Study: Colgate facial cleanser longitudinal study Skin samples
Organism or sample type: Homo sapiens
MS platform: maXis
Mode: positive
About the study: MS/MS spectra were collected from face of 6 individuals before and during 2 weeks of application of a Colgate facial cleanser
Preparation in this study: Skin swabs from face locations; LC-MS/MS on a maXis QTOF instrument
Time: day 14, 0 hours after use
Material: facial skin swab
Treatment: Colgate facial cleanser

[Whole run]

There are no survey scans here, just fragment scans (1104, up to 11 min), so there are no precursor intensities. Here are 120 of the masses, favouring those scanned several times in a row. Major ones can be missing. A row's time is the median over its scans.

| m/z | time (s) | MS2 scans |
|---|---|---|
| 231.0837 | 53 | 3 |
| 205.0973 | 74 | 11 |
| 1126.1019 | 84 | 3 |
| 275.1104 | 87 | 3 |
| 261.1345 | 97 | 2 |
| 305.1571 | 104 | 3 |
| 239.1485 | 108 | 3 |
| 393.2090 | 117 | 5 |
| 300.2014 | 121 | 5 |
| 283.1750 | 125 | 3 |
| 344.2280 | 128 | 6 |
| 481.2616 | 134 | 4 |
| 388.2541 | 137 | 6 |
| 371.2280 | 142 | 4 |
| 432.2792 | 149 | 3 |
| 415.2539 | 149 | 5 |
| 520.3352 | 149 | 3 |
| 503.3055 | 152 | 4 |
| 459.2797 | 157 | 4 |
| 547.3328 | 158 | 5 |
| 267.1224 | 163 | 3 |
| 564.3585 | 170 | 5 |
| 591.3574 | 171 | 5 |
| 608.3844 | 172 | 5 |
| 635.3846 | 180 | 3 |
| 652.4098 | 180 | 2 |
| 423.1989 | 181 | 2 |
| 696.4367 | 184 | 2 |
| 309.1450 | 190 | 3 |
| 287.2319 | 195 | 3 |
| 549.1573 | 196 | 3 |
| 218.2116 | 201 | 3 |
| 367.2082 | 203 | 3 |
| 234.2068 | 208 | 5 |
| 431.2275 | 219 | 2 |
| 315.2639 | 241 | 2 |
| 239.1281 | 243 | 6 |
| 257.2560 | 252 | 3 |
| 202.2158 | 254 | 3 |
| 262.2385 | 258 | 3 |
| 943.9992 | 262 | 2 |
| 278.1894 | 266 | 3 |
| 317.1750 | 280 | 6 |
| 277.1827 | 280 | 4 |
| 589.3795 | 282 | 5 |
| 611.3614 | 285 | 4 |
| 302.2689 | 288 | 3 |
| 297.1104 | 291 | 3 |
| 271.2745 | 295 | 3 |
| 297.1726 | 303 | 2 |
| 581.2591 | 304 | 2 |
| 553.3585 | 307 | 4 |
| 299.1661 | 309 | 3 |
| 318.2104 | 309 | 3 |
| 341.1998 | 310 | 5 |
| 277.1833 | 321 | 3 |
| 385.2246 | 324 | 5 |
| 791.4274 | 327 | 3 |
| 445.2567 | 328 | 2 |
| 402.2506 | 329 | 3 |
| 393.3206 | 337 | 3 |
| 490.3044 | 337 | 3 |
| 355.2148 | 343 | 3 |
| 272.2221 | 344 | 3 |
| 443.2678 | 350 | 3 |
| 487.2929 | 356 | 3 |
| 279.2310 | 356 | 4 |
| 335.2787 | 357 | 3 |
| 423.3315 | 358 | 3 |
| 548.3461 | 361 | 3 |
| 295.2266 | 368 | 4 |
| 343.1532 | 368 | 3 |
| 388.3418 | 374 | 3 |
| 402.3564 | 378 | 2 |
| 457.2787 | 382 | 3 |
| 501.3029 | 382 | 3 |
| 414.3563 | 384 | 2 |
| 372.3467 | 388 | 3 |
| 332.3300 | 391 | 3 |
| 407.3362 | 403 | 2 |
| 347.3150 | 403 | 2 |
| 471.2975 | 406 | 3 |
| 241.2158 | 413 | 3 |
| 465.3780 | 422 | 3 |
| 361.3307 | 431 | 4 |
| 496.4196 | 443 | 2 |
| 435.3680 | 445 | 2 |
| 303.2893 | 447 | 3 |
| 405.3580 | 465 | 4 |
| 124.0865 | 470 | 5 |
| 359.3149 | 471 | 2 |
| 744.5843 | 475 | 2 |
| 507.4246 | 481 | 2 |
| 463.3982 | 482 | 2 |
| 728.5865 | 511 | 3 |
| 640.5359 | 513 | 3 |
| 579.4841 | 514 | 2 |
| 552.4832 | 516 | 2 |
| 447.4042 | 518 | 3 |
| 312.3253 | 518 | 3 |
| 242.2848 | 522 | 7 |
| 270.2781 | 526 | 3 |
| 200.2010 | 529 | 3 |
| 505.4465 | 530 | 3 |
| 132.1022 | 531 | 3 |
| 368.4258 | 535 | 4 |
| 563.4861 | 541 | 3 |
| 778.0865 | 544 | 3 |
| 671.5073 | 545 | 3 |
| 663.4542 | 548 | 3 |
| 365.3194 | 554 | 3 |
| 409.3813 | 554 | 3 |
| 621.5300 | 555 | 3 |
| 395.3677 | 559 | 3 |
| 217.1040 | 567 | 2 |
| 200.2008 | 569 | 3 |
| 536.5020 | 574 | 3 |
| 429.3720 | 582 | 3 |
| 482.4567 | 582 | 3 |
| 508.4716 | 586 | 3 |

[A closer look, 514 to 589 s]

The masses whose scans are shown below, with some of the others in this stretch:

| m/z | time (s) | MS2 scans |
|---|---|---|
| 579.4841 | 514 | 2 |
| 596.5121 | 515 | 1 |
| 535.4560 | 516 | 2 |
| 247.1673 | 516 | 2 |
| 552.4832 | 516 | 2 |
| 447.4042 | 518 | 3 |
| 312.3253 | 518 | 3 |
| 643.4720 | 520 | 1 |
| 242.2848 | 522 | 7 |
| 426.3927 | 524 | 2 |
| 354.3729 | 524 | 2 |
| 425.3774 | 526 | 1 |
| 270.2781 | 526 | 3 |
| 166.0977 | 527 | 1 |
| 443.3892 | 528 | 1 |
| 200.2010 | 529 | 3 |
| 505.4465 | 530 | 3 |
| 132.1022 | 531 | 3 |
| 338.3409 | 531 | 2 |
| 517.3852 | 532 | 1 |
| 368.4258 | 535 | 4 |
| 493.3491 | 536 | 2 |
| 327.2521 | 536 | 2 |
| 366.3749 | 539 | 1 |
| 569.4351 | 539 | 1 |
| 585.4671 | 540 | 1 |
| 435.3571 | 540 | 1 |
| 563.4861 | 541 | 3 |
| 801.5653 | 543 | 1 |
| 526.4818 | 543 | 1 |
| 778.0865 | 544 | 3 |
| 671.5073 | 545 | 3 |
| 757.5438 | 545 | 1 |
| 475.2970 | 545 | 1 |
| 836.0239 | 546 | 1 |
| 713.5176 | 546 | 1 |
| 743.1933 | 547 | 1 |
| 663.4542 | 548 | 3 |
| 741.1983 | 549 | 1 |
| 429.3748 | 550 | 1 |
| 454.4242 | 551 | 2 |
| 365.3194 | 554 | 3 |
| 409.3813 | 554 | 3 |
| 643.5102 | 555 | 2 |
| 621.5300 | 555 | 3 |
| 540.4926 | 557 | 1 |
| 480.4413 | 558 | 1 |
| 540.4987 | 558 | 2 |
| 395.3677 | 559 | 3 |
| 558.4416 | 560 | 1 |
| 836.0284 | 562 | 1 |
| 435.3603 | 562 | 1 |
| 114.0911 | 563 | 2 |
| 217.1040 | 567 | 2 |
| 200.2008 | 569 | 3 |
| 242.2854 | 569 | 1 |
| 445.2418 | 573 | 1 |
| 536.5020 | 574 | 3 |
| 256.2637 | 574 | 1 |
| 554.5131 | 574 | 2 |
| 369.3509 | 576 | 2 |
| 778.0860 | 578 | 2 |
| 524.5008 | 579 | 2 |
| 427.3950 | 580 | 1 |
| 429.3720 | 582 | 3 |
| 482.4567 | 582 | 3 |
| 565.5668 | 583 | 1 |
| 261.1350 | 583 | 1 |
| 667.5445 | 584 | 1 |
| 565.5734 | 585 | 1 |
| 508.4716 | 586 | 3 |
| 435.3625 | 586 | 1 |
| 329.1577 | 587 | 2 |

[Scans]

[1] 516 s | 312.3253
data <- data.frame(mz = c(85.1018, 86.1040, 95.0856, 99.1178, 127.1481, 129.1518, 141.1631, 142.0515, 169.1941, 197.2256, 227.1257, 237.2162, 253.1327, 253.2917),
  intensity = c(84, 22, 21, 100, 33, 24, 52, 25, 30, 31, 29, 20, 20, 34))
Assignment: Ion formula C20H42NO+; adduct and structure open.
Peak formulas, by exact mass:
  85.1018: C6H13+
  95.0856: C7H11+
  99.1178: C7H15+
  127.1481: C9H19+
  141.1631: C10H21+
  169.1941: C12H25+
  197.2256: C14H29+

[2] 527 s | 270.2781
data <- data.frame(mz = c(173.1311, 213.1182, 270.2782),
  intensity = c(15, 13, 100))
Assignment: Ion formula C17H36NO+; adduct and structure open. This scan alone may not settle the call.

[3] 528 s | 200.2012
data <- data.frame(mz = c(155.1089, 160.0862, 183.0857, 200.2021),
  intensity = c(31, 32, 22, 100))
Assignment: Best ion formula, uncertain: C12H26NO+.

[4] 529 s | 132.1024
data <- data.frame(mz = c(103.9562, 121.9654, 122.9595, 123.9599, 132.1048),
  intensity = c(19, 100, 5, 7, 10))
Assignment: Best ion formula, uncertain: C6H14NO2+. Much of the strong signal is not assigned to this ion.

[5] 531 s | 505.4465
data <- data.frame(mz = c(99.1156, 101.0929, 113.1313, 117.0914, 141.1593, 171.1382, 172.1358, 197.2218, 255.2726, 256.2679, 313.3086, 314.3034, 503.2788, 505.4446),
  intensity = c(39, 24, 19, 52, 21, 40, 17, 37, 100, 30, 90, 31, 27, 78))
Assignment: Best ion formula, uncertain: C29H61O6+. This scan alone may not settle the call.

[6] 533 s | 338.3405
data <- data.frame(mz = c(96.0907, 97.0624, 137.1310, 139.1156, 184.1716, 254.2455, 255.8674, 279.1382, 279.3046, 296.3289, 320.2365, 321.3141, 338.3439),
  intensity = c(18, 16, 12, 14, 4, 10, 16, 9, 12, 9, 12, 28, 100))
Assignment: C22H44NO+; most likely C22H43NO as [M+H]+. No structure assigned.

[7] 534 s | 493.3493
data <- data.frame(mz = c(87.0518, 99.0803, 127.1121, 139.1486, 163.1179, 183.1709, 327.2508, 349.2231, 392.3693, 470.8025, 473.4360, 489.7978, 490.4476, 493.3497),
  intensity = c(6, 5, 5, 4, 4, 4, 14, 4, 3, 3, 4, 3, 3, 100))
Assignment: Best ion formula, uncertain: C27H50NaO6+.

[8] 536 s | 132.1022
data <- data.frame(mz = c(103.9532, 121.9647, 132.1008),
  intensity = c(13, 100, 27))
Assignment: Ion formula C6H14NO2+; adduct and structure open. Much of the strong signal is not assigned to this ion.

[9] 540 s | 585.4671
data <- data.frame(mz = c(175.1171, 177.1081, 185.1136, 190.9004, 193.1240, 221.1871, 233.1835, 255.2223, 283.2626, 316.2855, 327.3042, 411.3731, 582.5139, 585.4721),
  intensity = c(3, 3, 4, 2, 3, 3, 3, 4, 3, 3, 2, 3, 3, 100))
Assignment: Ion formula C32H66NaO7+; adduct and structure open. This ion alone may not settle the call.

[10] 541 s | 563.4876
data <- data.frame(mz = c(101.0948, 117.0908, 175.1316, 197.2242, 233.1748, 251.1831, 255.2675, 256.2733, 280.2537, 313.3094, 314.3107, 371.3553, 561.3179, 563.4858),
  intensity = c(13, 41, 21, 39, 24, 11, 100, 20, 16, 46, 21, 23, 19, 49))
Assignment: C32H67O7+; most likely C32H66O7 as [M+H]+. No structure assigned. Class: Organooxygen compounds.
Possible structures for C32H66O7 [M+H]+ (probability):
  CCCCCCCCCCCCCCOCC(C)OCC(C)OCC(C)OCC(C)OCC(C)OCC(C)O (in silico), p=0.16
  not listed, p=0.84
Peak formulas, by exact mass:
  101.0948: C6H13O+
  117.0908: C6H13O2+
  175.1316: C9H19O3+
  233.1748: C12H25O4+
  251.1831: C12H27O5+
  255.2675: C17H35O+
  313.3094: C20H41O2+
  563.4858: precursor

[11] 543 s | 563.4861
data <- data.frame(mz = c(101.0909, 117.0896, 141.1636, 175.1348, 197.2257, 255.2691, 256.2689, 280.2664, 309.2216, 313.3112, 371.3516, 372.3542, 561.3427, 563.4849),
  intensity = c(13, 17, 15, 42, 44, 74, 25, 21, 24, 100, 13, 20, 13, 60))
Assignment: C32H67O7+; most likely C32H66O7 as [M+H]+. No structure assigned. Class: Organooxygen compounds. This scan alone may not settle the call.
Possible structures for C32H66O7 [M+H]+ (probability):
  CCCCCCCCCCCCCCOCC(C)OCC(C)OCC(C)OCC(C)OCC(C)OCC(C)O (in silico), p=0.13
  not listed, p=0.87
Peak formulas, by exact mass:
  117.0896: C6H13O2+
  141.1636: C10H21+
  197.2257: C14H29+
  255.2691: C17H35O+
  313.3112: C20H41O2+
  371.3516: C23H47O3+
  563.4849: precursor

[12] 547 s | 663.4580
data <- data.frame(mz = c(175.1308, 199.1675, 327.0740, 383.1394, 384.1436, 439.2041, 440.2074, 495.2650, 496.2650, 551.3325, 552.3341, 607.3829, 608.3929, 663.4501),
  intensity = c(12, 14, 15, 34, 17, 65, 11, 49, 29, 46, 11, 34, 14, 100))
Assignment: Ion formula C42H64O4P+; adduct and structure open. This scan alone may not settle the call.

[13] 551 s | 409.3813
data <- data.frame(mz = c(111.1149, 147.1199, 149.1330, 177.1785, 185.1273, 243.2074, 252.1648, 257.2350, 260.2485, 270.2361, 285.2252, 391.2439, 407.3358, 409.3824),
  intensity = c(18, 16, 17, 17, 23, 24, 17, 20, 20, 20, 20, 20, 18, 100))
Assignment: Ion formula C30H49+; adduct and structure open. This scan alone may not settle the call. Much of the strong signal is not assigned to this ion.

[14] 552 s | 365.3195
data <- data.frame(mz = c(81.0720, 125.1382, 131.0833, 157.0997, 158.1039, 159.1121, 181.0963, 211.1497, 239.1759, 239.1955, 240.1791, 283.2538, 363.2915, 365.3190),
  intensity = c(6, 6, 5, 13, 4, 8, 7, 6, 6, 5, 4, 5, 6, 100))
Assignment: Best ion formula, uncertain: C27H41+. This scan alone may not settle the call.

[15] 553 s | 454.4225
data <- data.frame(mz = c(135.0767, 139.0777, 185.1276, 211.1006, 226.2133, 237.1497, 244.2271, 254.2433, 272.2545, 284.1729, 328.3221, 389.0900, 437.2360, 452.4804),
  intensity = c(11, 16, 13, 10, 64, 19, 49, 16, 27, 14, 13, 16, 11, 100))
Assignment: Best ion formula, uncertain: C28H56NO3+. This scan alone may not settle the call. Much of the strong signal is not assigned to this ion.

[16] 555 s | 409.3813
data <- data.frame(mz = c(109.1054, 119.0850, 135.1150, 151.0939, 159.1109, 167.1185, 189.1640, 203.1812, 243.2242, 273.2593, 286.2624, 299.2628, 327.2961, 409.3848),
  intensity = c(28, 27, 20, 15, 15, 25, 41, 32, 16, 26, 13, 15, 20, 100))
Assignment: Best ion formula, uncertain: C30H49+. This scan alone may not settle the call.

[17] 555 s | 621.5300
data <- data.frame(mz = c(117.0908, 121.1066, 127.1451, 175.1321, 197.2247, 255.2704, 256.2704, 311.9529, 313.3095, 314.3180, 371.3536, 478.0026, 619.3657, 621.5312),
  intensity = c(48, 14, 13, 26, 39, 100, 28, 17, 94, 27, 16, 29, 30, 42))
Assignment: Best ion formula, uncertain: C35H73O8+. This scan alone may not settle the call.

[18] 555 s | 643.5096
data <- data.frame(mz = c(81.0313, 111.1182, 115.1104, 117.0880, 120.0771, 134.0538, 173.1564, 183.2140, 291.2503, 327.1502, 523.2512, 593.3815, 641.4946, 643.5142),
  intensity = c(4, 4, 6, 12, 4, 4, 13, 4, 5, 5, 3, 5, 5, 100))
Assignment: Best ion formula, uncertain: C35H72NaO8+. This ion alone may not settle the call.

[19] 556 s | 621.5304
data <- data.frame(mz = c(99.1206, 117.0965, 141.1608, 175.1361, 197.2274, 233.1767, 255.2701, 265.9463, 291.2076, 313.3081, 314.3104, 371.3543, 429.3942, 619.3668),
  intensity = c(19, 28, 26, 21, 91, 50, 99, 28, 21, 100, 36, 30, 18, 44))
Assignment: Best ion formula, uncertain: C35H73O8+. This scan alone may not settle the call.

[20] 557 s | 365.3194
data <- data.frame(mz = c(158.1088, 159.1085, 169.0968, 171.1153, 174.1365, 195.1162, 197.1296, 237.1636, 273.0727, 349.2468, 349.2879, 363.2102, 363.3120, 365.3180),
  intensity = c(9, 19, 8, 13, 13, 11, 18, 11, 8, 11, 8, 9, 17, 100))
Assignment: Best ion formula, uncertain: C27H41+. This scan alone may not settle the call.

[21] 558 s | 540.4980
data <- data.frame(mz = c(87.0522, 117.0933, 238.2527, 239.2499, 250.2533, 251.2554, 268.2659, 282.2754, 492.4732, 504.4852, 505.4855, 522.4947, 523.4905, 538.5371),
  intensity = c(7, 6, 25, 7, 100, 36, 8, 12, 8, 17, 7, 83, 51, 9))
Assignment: Ion formula C33H66NO4+; adduct and structure open. This scan alone may not settle the call.

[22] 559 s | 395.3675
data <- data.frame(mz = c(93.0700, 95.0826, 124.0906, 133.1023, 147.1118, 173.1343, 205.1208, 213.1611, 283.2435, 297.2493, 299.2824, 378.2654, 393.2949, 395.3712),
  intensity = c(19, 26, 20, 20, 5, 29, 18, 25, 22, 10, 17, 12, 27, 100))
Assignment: Low-mass fragments fit 147.1118 C6H15N2O2+, 133.1023 C10H13+, 93.0700 C7H9+.

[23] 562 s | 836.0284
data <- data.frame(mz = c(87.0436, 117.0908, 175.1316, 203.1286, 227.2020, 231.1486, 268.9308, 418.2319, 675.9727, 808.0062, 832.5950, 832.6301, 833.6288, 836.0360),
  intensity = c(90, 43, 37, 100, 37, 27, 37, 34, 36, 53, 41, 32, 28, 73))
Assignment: Low-mass fragments fit 87.0436 C4H7O2+.

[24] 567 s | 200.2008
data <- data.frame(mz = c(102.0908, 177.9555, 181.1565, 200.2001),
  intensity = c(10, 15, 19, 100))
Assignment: C12H26NO+; most likely C12H25NO as [M+H]+. No structure assigned.

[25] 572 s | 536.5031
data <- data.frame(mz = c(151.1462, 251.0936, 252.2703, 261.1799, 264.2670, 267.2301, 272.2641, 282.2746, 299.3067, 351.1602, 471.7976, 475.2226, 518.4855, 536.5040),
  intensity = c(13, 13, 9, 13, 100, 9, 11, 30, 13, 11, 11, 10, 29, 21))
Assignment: C34H66NO3+; most likely C34H65NO3 as [M+H]+. No structure assigned.

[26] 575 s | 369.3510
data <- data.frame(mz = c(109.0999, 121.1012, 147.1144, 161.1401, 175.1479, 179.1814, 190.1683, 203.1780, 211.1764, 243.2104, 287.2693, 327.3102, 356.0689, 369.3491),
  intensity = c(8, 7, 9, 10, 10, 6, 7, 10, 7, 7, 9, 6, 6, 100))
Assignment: [M+H-H2O]+ of C27H46O; a weak lead is Cholesterol, CC(C)CCCC(C)C1CCC2C3CC=C4CC(O)CCC4(C)C3CCC12C or something close to it.

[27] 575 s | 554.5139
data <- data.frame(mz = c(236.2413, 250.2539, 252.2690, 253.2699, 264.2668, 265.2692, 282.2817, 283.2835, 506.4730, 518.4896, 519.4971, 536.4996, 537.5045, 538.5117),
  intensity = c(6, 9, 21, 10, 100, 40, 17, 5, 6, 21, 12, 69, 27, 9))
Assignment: Likely the lipid Cer 34:1;O3 (C34H67NO4, [M+H]+). This scan alone may not settle the call.
Peak formulas, by exact mass:
  250.2539: C17H32N+
  252.2690: C17H34N+
  264.2668: C18H34N+
  518.4896: C34H64NO2+ (2 H2O lost)
  536.4996: C34H66NO3+ (H2O lost)

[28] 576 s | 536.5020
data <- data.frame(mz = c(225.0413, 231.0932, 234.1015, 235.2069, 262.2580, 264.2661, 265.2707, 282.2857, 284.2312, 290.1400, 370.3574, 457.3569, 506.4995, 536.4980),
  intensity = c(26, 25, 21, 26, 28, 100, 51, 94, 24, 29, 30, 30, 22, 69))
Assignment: Comes out with scan 27, and together they fit one molecule, C34H67NO4, as [M+H]+ there and [M+H-H2O]+ here. Without that clue: Likely the lipid Cer 34:2;O2 (C34H65NO3, [M+H]+). Much of the strong signal is not assigned to this ion.

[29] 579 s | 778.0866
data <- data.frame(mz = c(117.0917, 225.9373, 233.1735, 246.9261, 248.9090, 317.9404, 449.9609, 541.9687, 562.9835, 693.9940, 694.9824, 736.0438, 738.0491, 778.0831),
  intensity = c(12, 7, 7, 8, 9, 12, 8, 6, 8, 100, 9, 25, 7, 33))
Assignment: Losses from the precursor: C3H6 to 736.0438. Low-mass fragments fit 117.0917 C6H13O2+.

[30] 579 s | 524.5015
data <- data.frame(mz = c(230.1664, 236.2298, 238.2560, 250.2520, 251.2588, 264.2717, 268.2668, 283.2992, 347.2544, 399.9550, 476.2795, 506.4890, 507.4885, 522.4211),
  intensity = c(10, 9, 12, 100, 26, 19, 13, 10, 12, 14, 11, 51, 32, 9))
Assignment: C33H66NO3+; most likely C33H65NO3 as [M+H]+. No structure assigned. Class: Sphingolipids.
Peak formulas, by exact mass:
  250.2520: C17H32N+
  283.2992: C19H39O+
  506.4890: C33H64NO2+ (H2O lost)

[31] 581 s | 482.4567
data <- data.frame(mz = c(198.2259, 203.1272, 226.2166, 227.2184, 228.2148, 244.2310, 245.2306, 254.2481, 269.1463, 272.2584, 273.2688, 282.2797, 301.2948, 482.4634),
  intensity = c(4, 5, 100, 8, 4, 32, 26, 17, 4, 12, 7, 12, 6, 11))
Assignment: C30H60NO3+; most likely C30H59NO3 as [M+H]+. No structure assigned. Class: Fatty Acyls. This scan alone may not settle the call.
Peak formulas, by exact mass:
  226.2166: C14H28NO+
  254.2481: C16H32NO+
  272.2584: C16H34NO2+
  282.2797: C18H36NO+

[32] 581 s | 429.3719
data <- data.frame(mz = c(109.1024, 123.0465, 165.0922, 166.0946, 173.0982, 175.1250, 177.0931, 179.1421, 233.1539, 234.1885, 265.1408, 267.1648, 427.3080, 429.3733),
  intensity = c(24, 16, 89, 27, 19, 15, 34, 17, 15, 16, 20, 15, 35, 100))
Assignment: Best ion formula, uncertain: C29H49O2+.

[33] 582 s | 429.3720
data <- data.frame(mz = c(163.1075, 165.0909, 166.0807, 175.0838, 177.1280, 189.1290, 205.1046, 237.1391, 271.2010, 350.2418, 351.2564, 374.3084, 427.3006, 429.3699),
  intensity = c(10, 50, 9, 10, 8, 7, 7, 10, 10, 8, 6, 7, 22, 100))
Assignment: Best ion formula, uncertain: C29H49O2+.

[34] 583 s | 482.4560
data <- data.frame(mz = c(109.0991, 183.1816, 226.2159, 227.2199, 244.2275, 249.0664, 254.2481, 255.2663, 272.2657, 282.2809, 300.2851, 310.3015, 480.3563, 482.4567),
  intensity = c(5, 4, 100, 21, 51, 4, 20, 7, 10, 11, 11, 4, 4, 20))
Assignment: C30H60NO3+; most likely C30H59NO3 as [M+H]+. No structure assigned. Class: Fatty Acyls. This scan alone may not settle the call.
Peak formulas, by exact mass:
  226.2159: C14H28NO+
  244.2275: C14H30NO2+
  254.2481: C16H32NO+
  255.2663: C17H35O+
  282.2809: C18H36NO+
  482.4567: precursor

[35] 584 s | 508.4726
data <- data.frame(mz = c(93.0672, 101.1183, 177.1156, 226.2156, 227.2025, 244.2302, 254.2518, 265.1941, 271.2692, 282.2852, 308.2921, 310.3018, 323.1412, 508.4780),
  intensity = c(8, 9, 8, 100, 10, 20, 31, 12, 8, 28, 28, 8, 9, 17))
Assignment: Likely the lipid Cer 32:2;O2 (C32H61NO3, [M+H]+).
Peak formulas, by exact mass:
  226.2156: C14H28NO+
  308.2921: C20H38NO+

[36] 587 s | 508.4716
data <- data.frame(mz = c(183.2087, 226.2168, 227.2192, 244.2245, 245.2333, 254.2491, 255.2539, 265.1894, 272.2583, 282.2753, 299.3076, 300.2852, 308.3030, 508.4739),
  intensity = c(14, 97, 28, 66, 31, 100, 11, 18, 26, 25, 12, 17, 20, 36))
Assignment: Best ion formula, uncertain: C32H62NO3+. This scan alone may not settle the call.
Peak formulas, by exact mass:
  226.2168: C14H28NO+
  254.2491: C16H32NO+
  272.2583: C16H34NO2+
  508.4739: precursor

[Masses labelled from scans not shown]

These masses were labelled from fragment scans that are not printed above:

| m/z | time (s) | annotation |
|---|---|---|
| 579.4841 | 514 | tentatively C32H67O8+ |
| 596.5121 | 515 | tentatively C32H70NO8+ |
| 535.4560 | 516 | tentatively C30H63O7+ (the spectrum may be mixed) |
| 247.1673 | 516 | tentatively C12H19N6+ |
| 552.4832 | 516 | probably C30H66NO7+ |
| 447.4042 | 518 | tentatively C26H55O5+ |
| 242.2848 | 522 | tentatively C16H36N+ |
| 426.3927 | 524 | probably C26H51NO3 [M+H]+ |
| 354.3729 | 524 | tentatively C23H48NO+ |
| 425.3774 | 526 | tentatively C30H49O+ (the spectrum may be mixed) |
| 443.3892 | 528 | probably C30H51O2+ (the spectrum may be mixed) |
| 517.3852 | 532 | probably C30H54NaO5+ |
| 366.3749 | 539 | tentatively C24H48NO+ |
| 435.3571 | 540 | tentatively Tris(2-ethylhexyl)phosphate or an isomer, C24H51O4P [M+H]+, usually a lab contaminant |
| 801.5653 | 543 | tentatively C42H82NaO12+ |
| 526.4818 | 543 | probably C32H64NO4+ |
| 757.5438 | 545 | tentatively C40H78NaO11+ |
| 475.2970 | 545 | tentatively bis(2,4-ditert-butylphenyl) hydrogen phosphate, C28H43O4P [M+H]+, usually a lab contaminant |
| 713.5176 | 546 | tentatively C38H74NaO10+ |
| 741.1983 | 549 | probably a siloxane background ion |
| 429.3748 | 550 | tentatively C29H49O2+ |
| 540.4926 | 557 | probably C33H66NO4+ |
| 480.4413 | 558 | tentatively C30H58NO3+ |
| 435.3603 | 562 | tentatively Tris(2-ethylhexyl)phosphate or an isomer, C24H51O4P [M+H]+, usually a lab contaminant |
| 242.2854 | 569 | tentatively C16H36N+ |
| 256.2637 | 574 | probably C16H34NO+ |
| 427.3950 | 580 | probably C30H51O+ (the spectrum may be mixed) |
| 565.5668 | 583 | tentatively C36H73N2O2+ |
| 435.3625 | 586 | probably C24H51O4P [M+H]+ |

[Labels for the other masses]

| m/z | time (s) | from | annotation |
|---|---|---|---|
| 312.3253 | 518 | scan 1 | C20H42NO+ |
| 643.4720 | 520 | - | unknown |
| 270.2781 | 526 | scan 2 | probably C17H36NO+ |
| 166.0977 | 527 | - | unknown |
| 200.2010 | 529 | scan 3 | tentatively C12H26NO+ |
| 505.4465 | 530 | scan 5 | tentatively C29H61O6+ |
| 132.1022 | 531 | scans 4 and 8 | tentatively C6H14NO2+ (the spectrum may be mixed) |
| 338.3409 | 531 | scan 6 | probably C22H43NO [M+H]+ |
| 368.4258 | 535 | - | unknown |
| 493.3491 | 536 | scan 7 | tentatively C27H50NaO6+ |
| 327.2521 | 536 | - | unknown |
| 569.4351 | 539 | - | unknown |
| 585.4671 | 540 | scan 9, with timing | probably [M+Na]+ of the molecule that gives 563.4861 (C32H66O7) |
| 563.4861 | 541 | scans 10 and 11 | probably C32H66O7 [M+H]+ |
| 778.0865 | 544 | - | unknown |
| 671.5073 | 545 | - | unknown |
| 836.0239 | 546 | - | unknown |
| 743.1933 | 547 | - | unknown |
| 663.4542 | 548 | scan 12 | probably C42H64O4P+ |
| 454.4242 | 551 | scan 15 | tentatively C28H56NO3+ (the spectrum may be mixed) |
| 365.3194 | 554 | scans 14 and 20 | tentatively C27H41+ |
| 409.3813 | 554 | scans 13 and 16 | probably C30H49+ (the spectrum may be mixed) |
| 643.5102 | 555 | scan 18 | tentatively C35H72NaO8+ |
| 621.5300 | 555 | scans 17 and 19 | tentatively C35H73O8+ |
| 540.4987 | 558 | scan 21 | probably C33H66NO4+ |
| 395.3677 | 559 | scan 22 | unknown |
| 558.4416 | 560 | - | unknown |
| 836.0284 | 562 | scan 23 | unknown |
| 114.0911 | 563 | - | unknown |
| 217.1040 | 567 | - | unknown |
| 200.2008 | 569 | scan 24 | probably C12H25NO [M+H]+ |
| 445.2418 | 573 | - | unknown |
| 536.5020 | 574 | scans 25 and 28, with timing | likely Cer 34:2;O2, C34H65NO3 [M+H]+ (the spectrum may be mixed), though it may just be [M+H-H2O]+ of the molecule that gives 554.5131 (likely Cer 34:1;O3) |
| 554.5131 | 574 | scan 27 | likely Cer 34:1;O3, C34H67NO4 [M+H]+ |
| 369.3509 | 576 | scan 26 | tentatively Cholesterol or an isomer, C27H46O [M+H-H2O]+ |
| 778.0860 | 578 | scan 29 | unknown |
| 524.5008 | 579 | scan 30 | probably C33H65NO3 [M+H]+ |
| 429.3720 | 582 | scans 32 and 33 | tentatively C29H49O2+ |
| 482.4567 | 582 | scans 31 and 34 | probably C30H59NO3 [M+H]+ |
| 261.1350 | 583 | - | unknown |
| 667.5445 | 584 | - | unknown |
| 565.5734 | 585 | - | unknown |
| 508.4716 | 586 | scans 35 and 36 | likely Cer 32:2;O2, C32H61NO3 [M+H]+ |
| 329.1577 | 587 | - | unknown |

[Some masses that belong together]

- At 541 s, 2 masses probably come from one molecule, C32H66O7: 563.4861 [M+H]+ and 585.4671 [M+Na]+.